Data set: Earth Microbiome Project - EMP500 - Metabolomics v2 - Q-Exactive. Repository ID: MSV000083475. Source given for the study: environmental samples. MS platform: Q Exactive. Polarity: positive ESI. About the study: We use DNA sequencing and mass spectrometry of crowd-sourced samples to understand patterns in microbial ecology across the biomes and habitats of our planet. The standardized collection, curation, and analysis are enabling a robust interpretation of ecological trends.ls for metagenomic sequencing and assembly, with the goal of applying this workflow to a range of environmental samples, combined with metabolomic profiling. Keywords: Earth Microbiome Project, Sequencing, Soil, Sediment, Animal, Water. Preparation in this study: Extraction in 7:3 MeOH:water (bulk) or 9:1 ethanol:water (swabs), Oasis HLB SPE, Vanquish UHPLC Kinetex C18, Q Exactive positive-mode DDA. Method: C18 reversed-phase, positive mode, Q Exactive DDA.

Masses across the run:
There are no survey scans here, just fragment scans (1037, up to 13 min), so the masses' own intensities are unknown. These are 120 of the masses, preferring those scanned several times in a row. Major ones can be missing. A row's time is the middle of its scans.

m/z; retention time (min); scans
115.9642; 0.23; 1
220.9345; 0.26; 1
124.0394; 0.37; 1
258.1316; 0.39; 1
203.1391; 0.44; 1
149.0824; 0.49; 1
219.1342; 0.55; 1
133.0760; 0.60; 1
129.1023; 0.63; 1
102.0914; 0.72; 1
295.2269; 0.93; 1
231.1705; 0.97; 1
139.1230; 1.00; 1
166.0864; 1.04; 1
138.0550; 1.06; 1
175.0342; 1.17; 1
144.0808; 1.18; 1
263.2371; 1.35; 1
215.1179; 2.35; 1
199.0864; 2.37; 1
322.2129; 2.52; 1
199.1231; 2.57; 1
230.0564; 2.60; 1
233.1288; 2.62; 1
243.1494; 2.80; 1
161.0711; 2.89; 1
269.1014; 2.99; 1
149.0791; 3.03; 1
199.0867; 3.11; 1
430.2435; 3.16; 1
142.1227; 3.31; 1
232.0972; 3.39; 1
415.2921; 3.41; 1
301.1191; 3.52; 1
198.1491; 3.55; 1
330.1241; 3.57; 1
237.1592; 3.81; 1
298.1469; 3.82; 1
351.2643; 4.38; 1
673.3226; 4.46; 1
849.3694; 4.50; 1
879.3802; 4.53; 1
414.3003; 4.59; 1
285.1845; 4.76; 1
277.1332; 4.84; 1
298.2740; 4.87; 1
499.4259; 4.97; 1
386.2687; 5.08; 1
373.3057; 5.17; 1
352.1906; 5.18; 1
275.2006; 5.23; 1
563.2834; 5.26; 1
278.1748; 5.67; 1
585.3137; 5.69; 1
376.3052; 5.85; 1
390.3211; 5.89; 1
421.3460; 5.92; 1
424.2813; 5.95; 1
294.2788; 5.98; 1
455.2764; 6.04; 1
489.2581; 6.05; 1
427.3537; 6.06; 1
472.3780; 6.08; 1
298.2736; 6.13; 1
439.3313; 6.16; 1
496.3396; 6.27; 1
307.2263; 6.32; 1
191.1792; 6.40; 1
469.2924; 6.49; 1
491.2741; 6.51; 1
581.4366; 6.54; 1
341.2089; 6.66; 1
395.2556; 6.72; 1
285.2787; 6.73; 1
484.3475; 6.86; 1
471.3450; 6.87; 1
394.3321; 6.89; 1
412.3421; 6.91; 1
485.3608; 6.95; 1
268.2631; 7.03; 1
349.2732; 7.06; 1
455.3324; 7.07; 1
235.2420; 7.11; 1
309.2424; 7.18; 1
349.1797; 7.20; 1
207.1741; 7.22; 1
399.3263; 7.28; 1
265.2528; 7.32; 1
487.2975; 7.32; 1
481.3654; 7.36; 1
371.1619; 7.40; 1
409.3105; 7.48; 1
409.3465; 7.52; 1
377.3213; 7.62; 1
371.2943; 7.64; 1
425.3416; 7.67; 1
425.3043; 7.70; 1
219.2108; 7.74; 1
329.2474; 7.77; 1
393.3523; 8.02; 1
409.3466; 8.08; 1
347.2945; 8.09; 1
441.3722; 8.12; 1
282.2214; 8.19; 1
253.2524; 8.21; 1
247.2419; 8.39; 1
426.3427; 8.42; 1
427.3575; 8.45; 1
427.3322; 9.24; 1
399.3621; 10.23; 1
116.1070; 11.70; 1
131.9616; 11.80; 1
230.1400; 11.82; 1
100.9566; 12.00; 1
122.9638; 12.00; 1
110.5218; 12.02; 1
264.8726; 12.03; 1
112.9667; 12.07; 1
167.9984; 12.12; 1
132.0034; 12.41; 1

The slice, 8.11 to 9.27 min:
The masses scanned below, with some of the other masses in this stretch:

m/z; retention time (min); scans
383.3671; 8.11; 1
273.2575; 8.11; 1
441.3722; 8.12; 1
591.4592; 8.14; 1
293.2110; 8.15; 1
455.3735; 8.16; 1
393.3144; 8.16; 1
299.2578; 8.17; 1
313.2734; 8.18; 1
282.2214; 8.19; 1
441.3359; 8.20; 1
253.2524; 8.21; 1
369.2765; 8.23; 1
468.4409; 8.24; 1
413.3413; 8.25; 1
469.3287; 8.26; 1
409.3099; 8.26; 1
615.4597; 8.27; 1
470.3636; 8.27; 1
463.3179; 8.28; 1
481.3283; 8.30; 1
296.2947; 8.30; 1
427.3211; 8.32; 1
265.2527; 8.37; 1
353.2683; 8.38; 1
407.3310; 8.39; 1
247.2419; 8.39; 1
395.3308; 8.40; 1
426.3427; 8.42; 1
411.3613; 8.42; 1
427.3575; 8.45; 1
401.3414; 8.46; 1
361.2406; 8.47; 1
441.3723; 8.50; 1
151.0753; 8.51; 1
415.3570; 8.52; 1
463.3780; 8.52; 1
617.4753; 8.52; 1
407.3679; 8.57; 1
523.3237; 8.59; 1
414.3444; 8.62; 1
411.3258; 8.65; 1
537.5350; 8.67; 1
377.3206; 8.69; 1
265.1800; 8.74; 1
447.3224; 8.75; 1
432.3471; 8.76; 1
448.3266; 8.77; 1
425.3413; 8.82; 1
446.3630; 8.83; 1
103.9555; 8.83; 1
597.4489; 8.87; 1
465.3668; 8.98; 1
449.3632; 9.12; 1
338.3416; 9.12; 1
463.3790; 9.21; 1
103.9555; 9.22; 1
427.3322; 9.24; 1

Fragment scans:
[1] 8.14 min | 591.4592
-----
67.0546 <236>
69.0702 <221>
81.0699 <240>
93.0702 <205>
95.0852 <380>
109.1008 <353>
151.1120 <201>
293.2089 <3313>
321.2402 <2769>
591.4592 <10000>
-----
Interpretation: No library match. Ranked ion formulas (unconfirmed): C34H64NaO6+, score 0.18. Small ions: 151.1120 C10H15O+, 109.1008 C8H13+, 95.0852 C7H11+, 93.0702 C7H9+, 81.0699 C6H9+, 69.0702 C5H9+, 67.0546 C5H7+.

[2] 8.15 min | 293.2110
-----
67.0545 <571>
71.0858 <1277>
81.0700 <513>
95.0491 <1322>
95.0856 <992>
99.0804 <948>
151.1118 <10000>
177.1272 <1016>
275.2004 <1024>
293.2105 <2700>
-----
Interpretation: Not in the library, but it fragments like FA 18:3;O offset by -2.0157 = -H2. So [M+H]+ of C18H28O3. The scaffold is a hypothesis.
Peaks:
67.0545 = C5H7+
71.0858 = C5H11+
81.0700 = C6H9+
95.0491 = C6H7O+ (loss of C12H22O2)
95.0856 = C7H11+ (loss of C11H18O3)
99.0804 = C6H11O+ (loss of C12H18O2)
151.1118 = C10H15O+ (loss of C8H14O2)
177.1272 = C12H17O+ (loss of C6H12O2)
275.2004 = C18H27O2+ (loss of H2O)
293.2105 = C18H29O3+ (precursor)

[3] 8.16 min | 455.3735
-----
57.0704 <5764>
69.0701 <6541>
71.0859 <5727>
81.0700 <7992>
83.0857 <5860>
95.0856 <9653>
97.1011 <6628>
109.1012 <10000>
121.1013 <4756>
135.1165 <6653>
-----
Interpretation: Ion C27H51O5+; neutral C27H50O5, RDBE 3; structure open.
Peaks:
57.0704 = C4H9+
69.0701 = C5H9+
71.0859 = C5H11+
81.0700 = C6H9+
83.0857 = C6H11+
95.0856 = C7H11+
97.1011 = C7H13+
109.1012 = C8H13+
121.1013 = C9H13+
135.1165 = C10H15+

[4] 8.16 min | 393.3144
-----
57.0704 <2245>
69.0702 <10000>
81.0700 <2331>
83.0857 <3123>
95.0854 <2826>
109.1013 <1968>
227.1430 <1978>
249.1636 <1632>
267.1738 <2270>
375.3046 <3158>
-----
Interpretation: The ion is C28H41O+. A better scan would help confirm this.
Peaks:
57.0704 = C4H9+
69.0702 = C5H9+
81.0700 = C6H9+
83.0857 = C6H11+
95.0854 = C7H11+
109.1013 = C8H13+
227.1430 = C16H19O+ (loss of C12H22)
249.1636 = C19H21+ (loss of C9H20O)
267.1738 = C19H23O+ (loss of C9H18)
375.3046 = C28H39+ (loss of H2O)

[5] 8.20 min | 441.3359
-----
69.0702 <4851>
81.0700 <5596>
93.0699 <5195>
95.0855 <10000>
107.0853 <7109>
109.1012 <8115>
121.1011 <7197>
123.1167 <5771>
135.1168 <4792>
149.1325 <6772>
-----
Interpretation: The ion is C29H45O3+.
Peaks:
69.0702 = C5H9+
81.0700 = C6H9+
93.0699 = C7H9+
95.0855 = C7H11+
107.0853 = C8H11+
109.1012 = C8H13+
121.1011 = C9H13+
123.1167 = C9H15+
135.1168 = C10H15+
149.1325 = C11H17+

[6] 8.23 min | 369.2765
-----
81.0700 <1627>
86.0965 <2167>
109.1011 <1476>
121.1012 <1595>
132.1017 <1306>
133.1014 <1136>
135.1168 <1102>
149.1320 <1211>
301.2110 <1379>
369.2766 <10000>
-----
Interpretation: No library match. Formula: undetermined. Small ions: 149.1320 C11H17+, 135.1168 C10H15+, 133.1014 C10H13+, 132.1017 C6H14NO2+, 121.1012 C9H13+, 109.1011 C8H13+, 86.0965 C5H12N+, 81.0700 C6H9+.

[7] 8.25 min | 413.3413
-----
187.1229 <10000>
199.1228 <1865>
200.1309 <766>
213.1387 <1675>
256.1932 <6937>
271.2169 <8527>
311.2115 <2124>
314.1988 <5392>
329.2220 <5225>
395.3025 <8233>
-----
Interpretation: Tentative composition C28H45O2+.

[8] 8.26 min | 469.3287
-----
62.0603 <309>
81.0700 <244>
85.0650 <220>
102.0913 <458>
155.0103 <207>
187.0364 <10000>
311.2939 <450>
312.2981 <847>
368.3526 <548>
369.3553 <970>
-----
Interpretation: Tentative composition C28H46NaO4+. This ion alone may not settle the call.
Peaks:
187.0364 = C9H8NaO3+
311.2939 = C20H39O2+ (loss of C8H7NaO2)

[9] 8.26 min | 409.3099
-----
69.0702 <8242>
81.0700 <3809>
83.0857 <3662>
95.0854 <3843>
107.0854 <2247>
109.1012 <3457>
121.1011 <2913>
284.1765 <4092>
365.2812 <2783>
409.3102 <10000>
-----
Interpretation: The ion is C28H41O2+. Likely class: Steroids and steroid derivatives.
Peaks:
69.0702 = C5H9+
81.0700 = C6H9+
83.0857 = C6H11+
95.0854 = C7H11+
107.0854 = C8H11+
109.1012 = C8H13+
121.1011 = C9H13+
284.1765 = C19H24O2+•
409.3102 = C28H41O2+ (precursor)
Chance of each structure for C28H40O2 [M+H]+:
ganodesterone, CC(C)C(C)C=CC(C)C1CCC2C3=CC(=O)C4=CC(=O)CCC4(C)C3CCC21C, p=0.08
CC(C)C(C)C=CC(C)C1CCC2=C3C(=O)C=C4CC(=O)CCC4(C)C3CCC21C (in silico), p=0.07
none of these, p=0.85

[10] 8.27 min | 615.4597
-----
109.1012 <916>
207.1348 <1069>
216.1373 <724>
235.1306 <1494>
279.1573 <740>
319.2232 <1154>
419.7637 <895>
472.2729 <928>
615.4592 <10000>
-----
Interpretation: Tentative composition C36H64NaO6+.
Peaks:
109.1012 = C8H13+
207.1348 = C11H20NaO2+
235.1306 = C12H20NaO3+
279.1573 = C14H24NaO4+
319.2232 = C18H32NaO3+
615.4592 = C36H64NaO6+ (precursor)

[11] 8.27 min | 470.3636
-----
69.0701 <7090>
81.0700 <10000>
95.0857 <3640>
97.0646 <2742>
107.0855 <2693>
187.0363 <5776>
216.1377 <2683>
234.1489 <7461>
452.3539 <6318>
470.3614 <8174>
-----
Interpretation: Tentative composition C30H48NO3+.
Peaks:
69.0701 = C5H9+
81.0700 = C6H9+
95.0857 = C7H11+
97.0646 = C6H9O+
107.0855 = C8H11+
216.1377 = C14H18NO+
234.1489 = C14H20NO2+
452.3539 = C30H46NO2+ (loss of H2O)
470.3614 = C30H48NO3+ (precursor)

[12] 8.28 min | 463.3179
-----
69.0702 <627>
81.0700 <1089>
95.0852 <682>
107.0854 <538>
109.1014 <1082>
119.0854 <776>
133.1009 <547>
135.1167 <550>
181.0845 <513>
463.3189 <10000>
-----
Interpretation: Tentative composition C29H44NaO3+. This ion alone may not settle the call.
Peaks:
69.0702 = C5H9+
81.0700 = C6H9+
95.0852 = C7H11+
107.0854 = C8H11+
109.1014 = C8H13+
119.0854 = C9H11+
133.1009 = C10H13+
135.1167 = C10H15+
463.3189 = C29H44NaO3+ (precursor)

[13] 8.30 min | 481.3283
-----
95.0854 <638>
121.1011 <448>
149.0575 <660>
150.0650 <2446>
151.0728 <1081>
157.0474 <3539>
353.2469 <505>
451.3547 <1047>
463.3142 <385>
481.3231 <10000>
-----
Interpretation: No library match. Ranked ion formulas (unconfirmed): C29H46NaO4+, score 0.15. Small ions: 121.1011 C9H13+, 95.0854 C7H11+.

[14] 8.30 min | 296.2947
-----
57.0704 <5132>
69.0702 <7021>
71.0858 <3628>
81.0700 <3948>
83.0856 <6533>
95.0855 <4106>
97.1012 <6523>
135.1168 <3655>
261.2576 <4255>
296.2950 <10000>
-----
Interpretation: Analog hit: FA 18:1 amide | [M+H]+ | delta +14.0157 | +CH2. Ion C19H38NO+, neutral C19H37NO. Reads as one more CH2 (methylated form or homolog).
Peaks:
57.0704 = C4H9+
69.0702 = C5H9+
71.0858 = C5H11+
81.0700 = C6H9+
83.0856 = C6H11+
95.0855 = C7H11+
97.1012 = C7H13+ (loss of C12H25NO)
135.1168 = C10H15+
261.2576 = C19H33+ (loss of H2O + NH3)
296.2950 = C19H38NO+ (precursor)

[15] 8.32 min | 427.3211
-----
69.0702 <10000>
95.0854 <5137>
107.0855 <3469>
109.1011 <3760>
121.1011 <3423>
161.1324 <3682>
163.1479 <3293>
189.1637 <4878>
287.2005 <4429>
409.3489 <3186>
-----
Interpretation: Tentative composition C28H43O3+.
Peaks:
69.0702 = C5H9+
95.0854 = C7H11+
107.0855 = C8H11+
109.1011 = C8H13+
121.1011 = C9H13+
161.1324 = C12H17+
163.1479 = C12H19+
189.1637 = C14H21+
287.2005 = C19H27O2+ (loss of C9H16O)

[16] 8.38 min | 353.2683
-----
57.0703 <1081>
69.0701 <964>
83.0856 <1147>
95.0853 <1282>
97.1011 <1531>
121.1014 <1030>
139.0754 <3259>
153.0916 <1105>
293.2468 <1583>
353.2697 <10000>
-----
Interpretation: The ion is C21H37O4+.
Peaks:
57.0703 = C4H9+
69.0701 = C5H9+
83.0856 = C6H11+
95.0853 = C7H11+
97.1011 = C7H13+
121.1014 = C9H13+
139.0754 = C8H11O2+
153.0916 = C9H13O2+
293.2468 = C19H33O2+ (loss of C2H4O2)
353.2697 = C21H37O4+ (precursor)

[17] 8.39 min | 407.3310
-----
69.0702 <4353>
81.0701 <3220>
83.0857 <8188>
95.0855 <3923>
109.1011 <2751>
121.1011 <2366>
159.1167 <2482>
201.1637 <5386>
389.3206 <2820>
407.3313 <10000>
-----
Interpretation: The ion is C29H43O+. This ion alone may not settle the call.
Peaks:
69.0702 = C5H9+
81.0701 = C6H9+
83.0857 = C6H11+
95.0855 = C7H11+
109.1011 = C8H13+
121.1011 = C9H13+
159.1167 = C12H15+
201.1637 = C15H21+
389.3206 = C29H41+ (loss of H2O)
407.3313 = C29H43O+ (precursor)

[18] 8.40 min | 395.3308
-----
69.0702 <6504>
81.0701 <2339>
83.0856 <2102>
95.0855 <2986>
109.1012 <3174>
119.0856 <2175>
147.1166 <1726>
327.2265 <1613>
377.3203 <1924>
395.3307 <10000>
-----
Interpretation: Tentative composition C28H43O+.
Peaks:
69.0702 = C5H9+
81.0701 = C6H9+
83.0856 = C6H11+
95.0855 = C7H11+
109.1012 = C8H13+
119.0856 = C9H11+
147.1166 = C11H15+
377.3203 = C28H41+ (loss of H2O)
395.3307 = C28H43O+ (precursor)

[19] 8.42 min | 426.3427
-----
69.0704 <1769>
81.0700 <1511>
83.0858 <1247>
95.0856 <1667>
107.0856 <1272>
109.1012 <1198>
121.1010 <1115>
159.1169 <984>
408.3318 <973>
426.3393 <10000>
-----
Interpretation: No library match. Formula: undetermined. Mass differences fit H2O to 408.3318. Small ions: 159.1169 C12H15+, 121.1010 C9H13+, 109.1012 C8H13+, 107.0856 C8H11+, 95.0856 C7H11+, 83.0858 C6H11+, 81.0700 C6H9+, 69.0704 C5H9+.

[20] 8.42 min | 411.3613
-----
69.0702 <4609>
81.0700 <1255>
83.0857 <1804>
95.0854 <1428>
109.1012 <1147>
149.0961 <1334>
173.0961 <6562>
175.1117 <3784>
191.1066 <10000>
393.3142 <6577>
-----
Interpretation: Tentative composition C29H47O+.
Peaks:
69.0702 = C5H9+
81.0700 = C6H9+
83.0857 = C6H11+
95.0854 = C7H11+
109.1012 = C8H13+
149.0961 = C10H13O+
173.0961 = C12H13O+
175.1117 = C12H15O+

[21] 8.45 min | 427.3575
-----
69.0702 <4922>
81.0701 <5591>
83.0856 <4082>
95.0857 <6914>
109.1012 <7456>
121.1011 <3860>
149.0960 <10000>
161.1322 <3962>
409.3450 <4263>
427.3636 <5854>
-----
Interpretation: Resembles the [M+H-H2O]+ spectrum of 24(S)-hydroxycholesterol (CC(C)C(O)CCC(C)C1CCC2C3CC=C4CC(O)CCC4(C)C3CCC12C, m/z 385.3465); the precursor differs by +C2H2O. That gives C29H47O2+. The scaffold is a hypothesis.
Peaks:
69.0702 = C5H9+
81.0701 = C6H9+
83.0856 = C6H11+
95.0857 = C7H11+
109.1012 = C8H13+
121.1011 = C9H13+
149.0960 = C10H13O+
161.1322 = C12H17+
409.3450 = C29H45O+ (loss of H2O)

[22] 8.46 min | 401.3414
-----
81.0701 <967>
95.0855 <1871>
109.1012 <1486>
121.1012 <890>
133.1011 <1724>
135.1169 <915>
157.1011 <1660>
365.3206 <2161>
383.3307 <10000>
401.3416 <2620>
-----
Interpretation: The ion is C27H45O2+. Likely class: Steroids and steroid derivatives.
Peaks:
81.0701 = C6H9+
95.0855 = C7H11+
109.1012 = C8H13+
121.1012 = C9H13+
133.1011 = C10H13+
135.1169 = C10H15+
157.1011 = C12H13+
365.3206 = C27H41+ (loss of 2 H2O)
383.3307 = C27H43O+ (loss of H2O)
401.3416 = C27H45O2+ (precursor)

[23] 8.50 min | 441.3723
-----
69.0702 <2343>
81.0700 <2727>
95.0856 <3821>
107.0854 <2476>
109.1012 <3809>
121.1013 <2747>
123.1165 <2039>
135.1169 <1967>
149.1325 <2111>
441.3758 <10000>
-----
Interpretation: Level 3: C30H48O2 | [M+H]+ | 22-Hydoxy-2-hopen-1-one or isomer | CC(C)(O)C1CCC2(C)C1CCC1(C)C2CCC2C3(C)C(=O)C=CC(C)(C)C3CCC21C.
Peaks:
69.0702 = C5H9+
81.0700 = C6H9+
95.0856 = C7H11+
107.0854 = C8H11+
109.1012 = C8H13+
121.1013 = C9H13+
123.1165 = C9H15+
135.1169 = C10H15+
149.1325 = C11H17+
441.3758 = C30H49O2+ (precursor)

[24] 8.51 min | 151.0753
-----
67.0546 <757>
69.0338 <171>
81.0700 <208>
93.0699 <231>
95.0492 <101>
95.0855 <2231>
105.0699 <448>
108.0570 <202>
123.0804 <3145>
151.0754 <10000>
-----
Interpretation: The ion is C9H11O2+.
Peaks:
67.0546 = C5H7+ (loss of C4H4O2)
69.0338 = C4H5O+ (loss of C5H6O)
81.0700 = C6H9+ (loss of C3H2O2)
93.0699 = C7H9+ (loss of C2H2O2)
95.0855 = C7H11+ (loss of C2O2)
105.0699 = C8H9+ (loss of CH2O2)
123.0804 = C8H11O+ (loss of CO)
151.0754 = C9H11O2+ (precursor)

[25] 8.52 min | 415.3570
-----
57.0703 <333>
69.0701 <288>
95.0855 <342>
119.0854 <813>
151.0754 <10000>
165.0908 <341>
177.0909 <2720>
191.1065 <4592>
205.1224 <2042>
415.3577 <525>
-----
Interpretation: Tentative composition C28H47O2+. Likely class: Prenol lipids.
Peaks:
119.0854 = C9H11+
151.0754 = C9H11O2+
177.0909 = C11H13O2+
191.1065 = C12H15O2+
205.1224 = C13H17O2+
415.3577 = C28H47O2+ (precursor)

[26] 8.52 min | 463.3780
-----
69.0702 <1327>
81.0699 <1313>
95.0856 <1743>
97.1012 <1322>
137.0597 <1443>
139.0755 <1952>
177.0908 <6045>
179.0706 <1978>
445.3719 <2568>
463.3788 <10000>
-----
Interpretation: Ion C29H51O4+, likely [M+H]+ of C29H50O4; structure open.
Peaks:
69.0702 = C5H9+
81.0699 = C6H9+
95.0856 = C7H11+
97.1012 = C7H13+
137.0597 = C8H9O2+
139.0755 = C8H11O2+
177.0908 = C11H13O2+
179.0706 = C10H11O3+
463.3788 = C29H51O4+ (precursor)
Chance of each structure for C29H50O4 [M+H]+:
CC1=C(C)C(=O)C2(CCC(C)(O)CCCC(C)CCCC(C)CCCC(C)C)OC2(C)C1=O, p=0.12
Alpha-Tocospiro A, CC(=O)C1(O)C(C)=C(C)C(=O)C12CCC(C)(CCCC(C)CCCC(C)CCCC(C)C)O2, p=0.08
CC1=C(CCC(C)(O)CCCC(C)CCCC(C)CCCC(C)C)C(=O)C2(C)OC2(C)C1=O, p=0.08
CC(=O)C12OC(C)(CCCC(C)CCCC(C)CCCC(C)C)CCC1(O)C(=O)C(C)=C2C, p=0.06
CC1=C(C)C(=O)C2(CCC(C)(CCCC(C)CCCC(C)CCCC(C)C)O2)C(C)(O)C1=O, p=0.04
none of these, p=0.62

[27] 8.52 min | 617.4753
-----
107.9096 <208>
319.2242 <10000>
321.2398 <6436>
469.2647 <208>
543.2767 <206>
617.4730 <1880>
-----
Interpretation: Tentative composition C36H66NaO6+.
Peaks:
319.2242 = C18H32NaO3+
321.2398 = C18H34NaO3+
617.4730 = C36H66NaO6+ (precursor)

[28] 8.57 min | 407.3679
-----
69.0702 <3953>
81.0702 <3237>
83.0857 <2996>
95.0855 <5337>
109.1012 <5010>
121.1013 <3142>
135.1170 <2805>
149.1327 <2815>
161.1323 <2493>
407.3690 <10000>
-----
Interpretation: The ion is C30H47+.
Peaks:
69.0702 = C5H9+
81.0702 = C6H9+
83.0857 = C6H11+
95.0855 = C7H11+
109.1012 = C8H13+
121.1013 = C9H13+
135.1170 = C10H15+
149.1327 = C11H17+
161.1323 = C12H17+
407.3690 = C30H47+ (precursor)

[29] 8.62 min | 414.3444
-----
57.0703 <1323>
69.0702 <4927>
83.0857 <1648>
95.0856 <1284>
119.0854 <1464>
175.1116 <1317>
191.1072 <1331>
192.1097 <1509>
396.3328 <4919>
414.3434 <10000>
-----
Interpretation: The ion is C28H45O2+. The selected precursor is its M+1 isotope peak.

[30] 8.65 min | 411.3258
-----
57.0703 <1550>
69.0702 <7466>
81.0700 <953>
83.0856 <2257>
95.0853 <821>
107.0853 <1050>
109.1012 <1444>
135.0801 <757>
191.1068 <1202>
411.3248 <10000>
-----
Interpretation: Ion C28H43O2+, likely [M+H]+ of C28H42O2; structure open.
Peaks:
57.0703 = C4H9+
69.0702 = C5H9+
81.0700 = C6H9+
83.0856 = C6H11+
95.0853 = C7H11+
107.0853 = C8H11+
109.1012 = C8H13+
135.0801 = C9H11O+
191.1068 = C12H15O2+
411.3248 = C28H43O2+ (precursor)
Chance of each structure for C28H42O2 [M+H]+:
CC(C)C(C)C=CC(C)C1CCC2C3=C(CCC21C)C1(C)CCC(O)CC1=CC3=O, p=0.35
CC(C)C(C)C=CC(C)C1CCC2C3=CC=C4CC(O)CCC4(C)C3C(=O)CC21C, p=0.09
CC(C)C(C)C=CC(C)C1CC(=O)C2=C3CCC4CC(=O)CCC4(C)C3CCC21C, p=0.06
none of these, p=0.50

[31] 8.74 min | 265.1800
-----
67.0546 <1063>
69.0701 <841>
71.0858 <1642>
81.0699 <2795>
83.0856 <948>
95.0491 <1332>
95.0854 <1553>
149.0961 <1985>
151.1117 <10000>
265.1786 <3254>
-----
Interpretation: The ion is C16H25O3+.
Peaks:
67.0546 = C5H7+ (loss of C11H18O3)
69.0701 = C5H9+ (loss of C11H16O3)
71.0858 = C5H11+ (loss of C11H14O3)
81.0699 = C6H9+ (loss of C10H16O3)
83.0856 = C6H11+ (loss of C10H14O3)
95.0491 = C6H7O+ (loss of C10H18O2)
95.0854 = C7H11+ (loss of C9H14O3)
149.0961 = C10H13O+ (loss of C6H12O2)
151.1117 = C10H15O+ (loss of C6H10O2)
265.1786 = C16H25O3+ (precursor)

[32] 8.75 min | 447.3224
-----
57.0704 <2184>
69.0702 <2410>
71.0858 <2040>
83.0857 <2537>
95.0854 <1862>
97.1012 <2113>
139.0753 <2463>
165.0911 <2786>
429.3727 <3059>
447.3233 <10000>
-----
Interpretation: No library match. Formula: undetermined. Small ions: 165.0911 C10H13O2+, 97.1012 C7H13+, 95.0854 C7H11+, 83.0857 C6H11+, 71.0858 C5H11+, 69.0702 C5H9+, 57.0704 C4H9+.

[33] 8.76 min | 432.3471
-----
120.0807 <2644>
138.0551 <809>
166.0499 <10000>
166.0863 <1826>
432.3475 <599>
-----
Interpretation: Ion C27H46NO3+, likely [M+H]+ of C27H45NO3; structure open.
Peaks:
120.0807 = C8H10N+
138.0551 = C7H8NO2+
166.0499 = C8H8NO3+
166.0863 = C9H12NO2+
432.3475 = C27H46NO3+ (precursor)
Chance of each structure for C27H45NO3 [M+H]+:
Cc1cc(O)c(N=O)c2c1OC(C)(CCCC(C)CCCC(C)CCCC(C)C)CC2, p=0.10
N-Stearoyl phenylalanine, CCCCCCCCCCCCCCCCCC(=O)NC(Cc1ccccc1)C(=O)O, p=0.03
none of these, p=0.87

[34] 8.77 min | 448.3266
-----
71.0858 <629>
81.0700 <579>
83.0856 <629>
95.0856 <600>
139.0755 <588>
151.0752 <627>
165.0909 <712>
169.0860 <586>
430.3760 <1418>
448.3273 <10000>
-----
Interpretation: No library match. Formula: undetermined. Small ions: 169.0860 C9H13O3+, 139.0755 C8H11O2+, 95.0856 C7H11+, 83.0856 C6H11+, 81.0700 C6H9+, 71.0858 C5H11+.

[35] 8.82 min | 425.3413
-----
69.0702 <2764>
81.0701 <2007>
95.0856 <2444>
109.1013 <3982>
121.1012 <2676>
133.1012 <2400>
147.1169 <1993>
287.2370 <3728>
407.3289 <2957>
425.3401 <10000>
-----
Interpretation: The ion is C29H45O2+.
Peaks:
69.0702 = C5H9+
81.0701 = C6H9+
95.0856 = C7H11+
109.1013 = C8H13+
121.1012 = C9H13+
133.1012 = C10H13+
147.1169 = C11H15+
287.2370 = C20H31O+ (loss of C9H14O)
425.3401 = C29H45O2+ (precursor)
Chance of each structure for C29H44O2 [M+H]+:
CC(C)=CCCC(C)C1CCC2C3CC=C4C(C)(C)C(=O)CCC4(C)C3C(=O)CC12C, p=0.17
CC(C)=CCCC(C)C1CCC2(C)C3=C(C(=O)CC12C)C1(C)CCC(=O)C(C)C1CC3 (in silico), p=0.06
none of these, p=0.77

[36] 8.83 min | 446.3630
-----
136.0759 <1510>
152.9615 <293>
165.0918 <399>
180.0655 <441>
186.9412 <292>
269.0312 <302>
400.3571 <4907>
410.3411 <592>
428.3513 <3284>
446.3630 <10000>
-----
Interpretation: Tentative composition C28H48NO3+. This ion alone may not settle the call.
Peaks:
136.0759 = C8H10NO+
165.0918 = C10H13O2+
180.0655 = C9H10NO3+
400.3571 = C27H46NO+ (loss of CH2O2)
410.3411 = C28H44NO+ (loss of 2 H2O)
428.3513 = C28H46NO2+ (loss of H2O)
446.3630 = C28H48NO3+ (precursor)

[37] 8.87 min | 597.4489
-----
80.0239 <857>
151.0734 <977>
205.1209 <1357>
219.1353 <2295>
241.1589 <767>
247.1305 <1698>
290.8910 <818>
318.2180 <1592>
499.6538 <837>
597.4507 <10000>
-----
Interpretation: Tentative composition C36H62NaO5+. This ion alone may not settle the call.
Peaks:
151.0734 = C7H12NaO2+
219.1353 = C12H20NaO2+
241.1589 = C17H21O+
247.1305 = C13H20NaO3+
318.2180 = C20H30O3+•
597.4507 = C36H62NaO5+ (precursor)

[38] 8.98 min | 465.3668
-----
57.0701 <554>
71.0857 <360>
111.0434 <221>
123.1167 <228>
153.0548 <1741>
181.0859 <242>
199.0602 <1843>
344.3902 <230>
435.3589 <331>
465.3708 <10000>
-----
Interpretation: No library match. Formula: undetermined. Small ions: 153.0548 C8H9O3+, 123.1167 C9H15+, 71.0857 C5H11+, 57.0701 C4H9+.

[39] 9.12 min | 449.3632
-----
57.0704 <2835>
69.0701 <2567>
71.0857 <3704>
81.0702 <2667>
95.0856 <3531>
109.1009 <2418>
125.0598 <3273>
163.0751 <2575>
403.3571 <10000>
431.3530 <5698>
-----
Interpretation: Tentative composition C28H49O4+.
Peaks:
57.0704 = C4H9+
69.0701 = C5H9+
71.0857 = C5H11+
81.0702 = C6H9+
95.0856 = C7H11+
109.1009 = C8H13+
125.0598 = C7H9O2+
163.0751 = C10H11O2+
403.3571 = C27H47O2+ (loss of CH2O2)
431.3530 = C28H47O3+ (loss of H2O)

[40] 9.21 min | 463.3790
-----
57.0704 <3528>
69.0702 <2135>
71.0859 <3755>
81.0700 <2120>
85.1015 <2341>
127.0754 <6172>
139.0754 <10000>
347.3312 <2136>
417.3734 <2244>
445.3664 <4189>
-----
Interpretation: The ion is C29H51O4+.
Peaks:
57.0704 = C4H9+
69.0702 = C5H9+
71.0859 = C5H11+
81.0700 = C6H9+
85.1015 = C6H13+
127.0754 = C7H11O2+
139.0754 = C8H11O2+
347.3312 = C24H43O+ (loss of C5H8O3)
417.3734 = C28H49O2+ (loss of CH2O2)
445.3664 = C29H49O3+ (loss of H2O)

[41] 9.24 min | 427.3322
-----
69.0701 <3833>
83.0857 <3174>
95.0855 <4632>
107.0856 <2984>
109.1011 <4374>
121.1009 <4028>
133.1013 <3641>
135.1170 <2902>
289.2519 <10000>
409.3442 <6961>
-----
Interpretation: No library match. Formula: undetermined. Small ions: 135.1170 C10H15+, 133.1013 C10H13+, 121.1009 C9H13+, 109.1011 C8H13+, 107.0856 C8H11+, 95.0855 C7H11+, 83.0857 C6H11+, 69.0701 C5H9+.

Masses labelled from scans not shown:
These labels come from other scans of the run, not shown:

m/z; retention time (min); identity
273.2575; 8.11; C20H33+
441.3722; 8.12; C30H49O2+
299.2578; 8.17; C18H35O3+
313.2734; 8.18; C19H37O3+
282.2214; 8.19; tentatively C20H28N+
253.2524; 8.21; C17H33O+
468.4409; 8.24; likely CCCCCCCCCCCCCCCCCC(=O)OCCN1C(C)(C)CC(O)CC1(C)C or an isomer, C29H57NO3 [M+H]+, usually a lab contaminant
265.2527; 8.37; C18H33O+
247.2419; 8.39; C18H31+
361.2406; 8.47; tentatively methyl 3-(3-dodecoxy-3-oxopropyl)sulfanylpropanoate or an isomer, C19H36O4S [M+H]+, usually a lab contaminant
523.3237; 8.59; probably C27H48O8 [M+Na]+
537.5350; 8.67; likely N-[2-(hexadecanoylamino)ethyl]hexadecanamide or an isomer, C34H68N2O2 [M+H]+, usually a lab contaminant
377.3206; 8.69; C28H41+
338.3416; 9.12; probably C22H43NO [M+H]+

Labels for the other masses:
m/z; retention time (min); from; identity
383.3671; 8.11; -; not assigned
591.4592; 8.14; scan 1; not assigned
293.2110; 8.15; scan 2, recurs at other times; probably C18H28O3 [M+H]+ (perhaps background, or a peak's tail)
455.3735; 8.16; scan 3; C27H51O5+
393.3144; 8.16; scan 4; probably C28H41O+
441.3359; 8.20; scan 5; C29H45O3+
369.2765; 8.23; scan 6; not assigned
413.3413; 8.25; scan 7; tentatively C28H45O2+
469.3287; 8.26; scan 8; tentatively C28H46NaO4+
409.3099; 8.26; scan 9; C28H41O2+
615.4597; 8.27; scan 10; tentatively C36H64NaO6+
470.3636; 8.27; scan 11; tentatively C30H48NO3+
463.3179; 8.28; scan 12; tentatively C29H44NaO3+
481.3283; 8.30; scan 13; not assigned
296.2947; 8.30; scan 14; probably C19H37NO [M+H]+
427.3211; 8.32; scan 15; tentatively C28H43O3+
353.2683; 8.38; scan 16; C21H37O4+
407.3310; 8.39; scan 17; probably C29H43O+
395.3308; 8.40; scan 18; tentatively C28H43O+
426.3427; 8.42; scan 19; not assigned
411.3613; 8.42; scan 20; tentatively C29H47O+
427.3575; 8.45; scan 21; C29H47O2+
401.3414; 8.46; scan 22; C27H45O2+
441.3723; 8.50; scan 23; tentatively 22-Hydoxy-2-hopen-1-one or an isomer, C30H48O2 [M+H]+
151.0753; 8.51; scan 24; C9H11O2+
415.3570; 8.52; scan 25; tentatively C28H47O2+
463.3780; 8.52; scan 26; probably C29H50O4 [M+H]+
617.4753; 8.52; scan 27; tentatively C36H66NaO6+
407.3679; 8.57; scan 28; C30H47+
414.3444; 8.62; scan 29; perhaps an isotope peak of C28H45O2+
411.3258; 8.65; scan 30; probably C28H42O2 [M+H]+
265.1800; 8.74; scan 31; C16H25O3+
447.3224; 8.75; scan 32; not assigned
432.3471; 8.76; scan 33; probably C27H45NO3 [M+H]+
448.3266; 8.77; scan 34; not assigned
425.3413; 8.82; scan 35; C29H45O2+
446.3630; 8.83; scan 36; tentatively C28H48NO3+
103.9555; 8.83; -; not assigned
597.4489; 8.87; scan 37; tentatively C36H62NaO5+
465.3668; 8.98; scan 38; not assigned
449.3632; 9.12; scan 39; tentatively C28H49O4+
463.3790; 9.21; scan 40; C29H51O4+
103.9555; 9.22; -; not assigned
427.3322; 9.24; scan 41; not assigned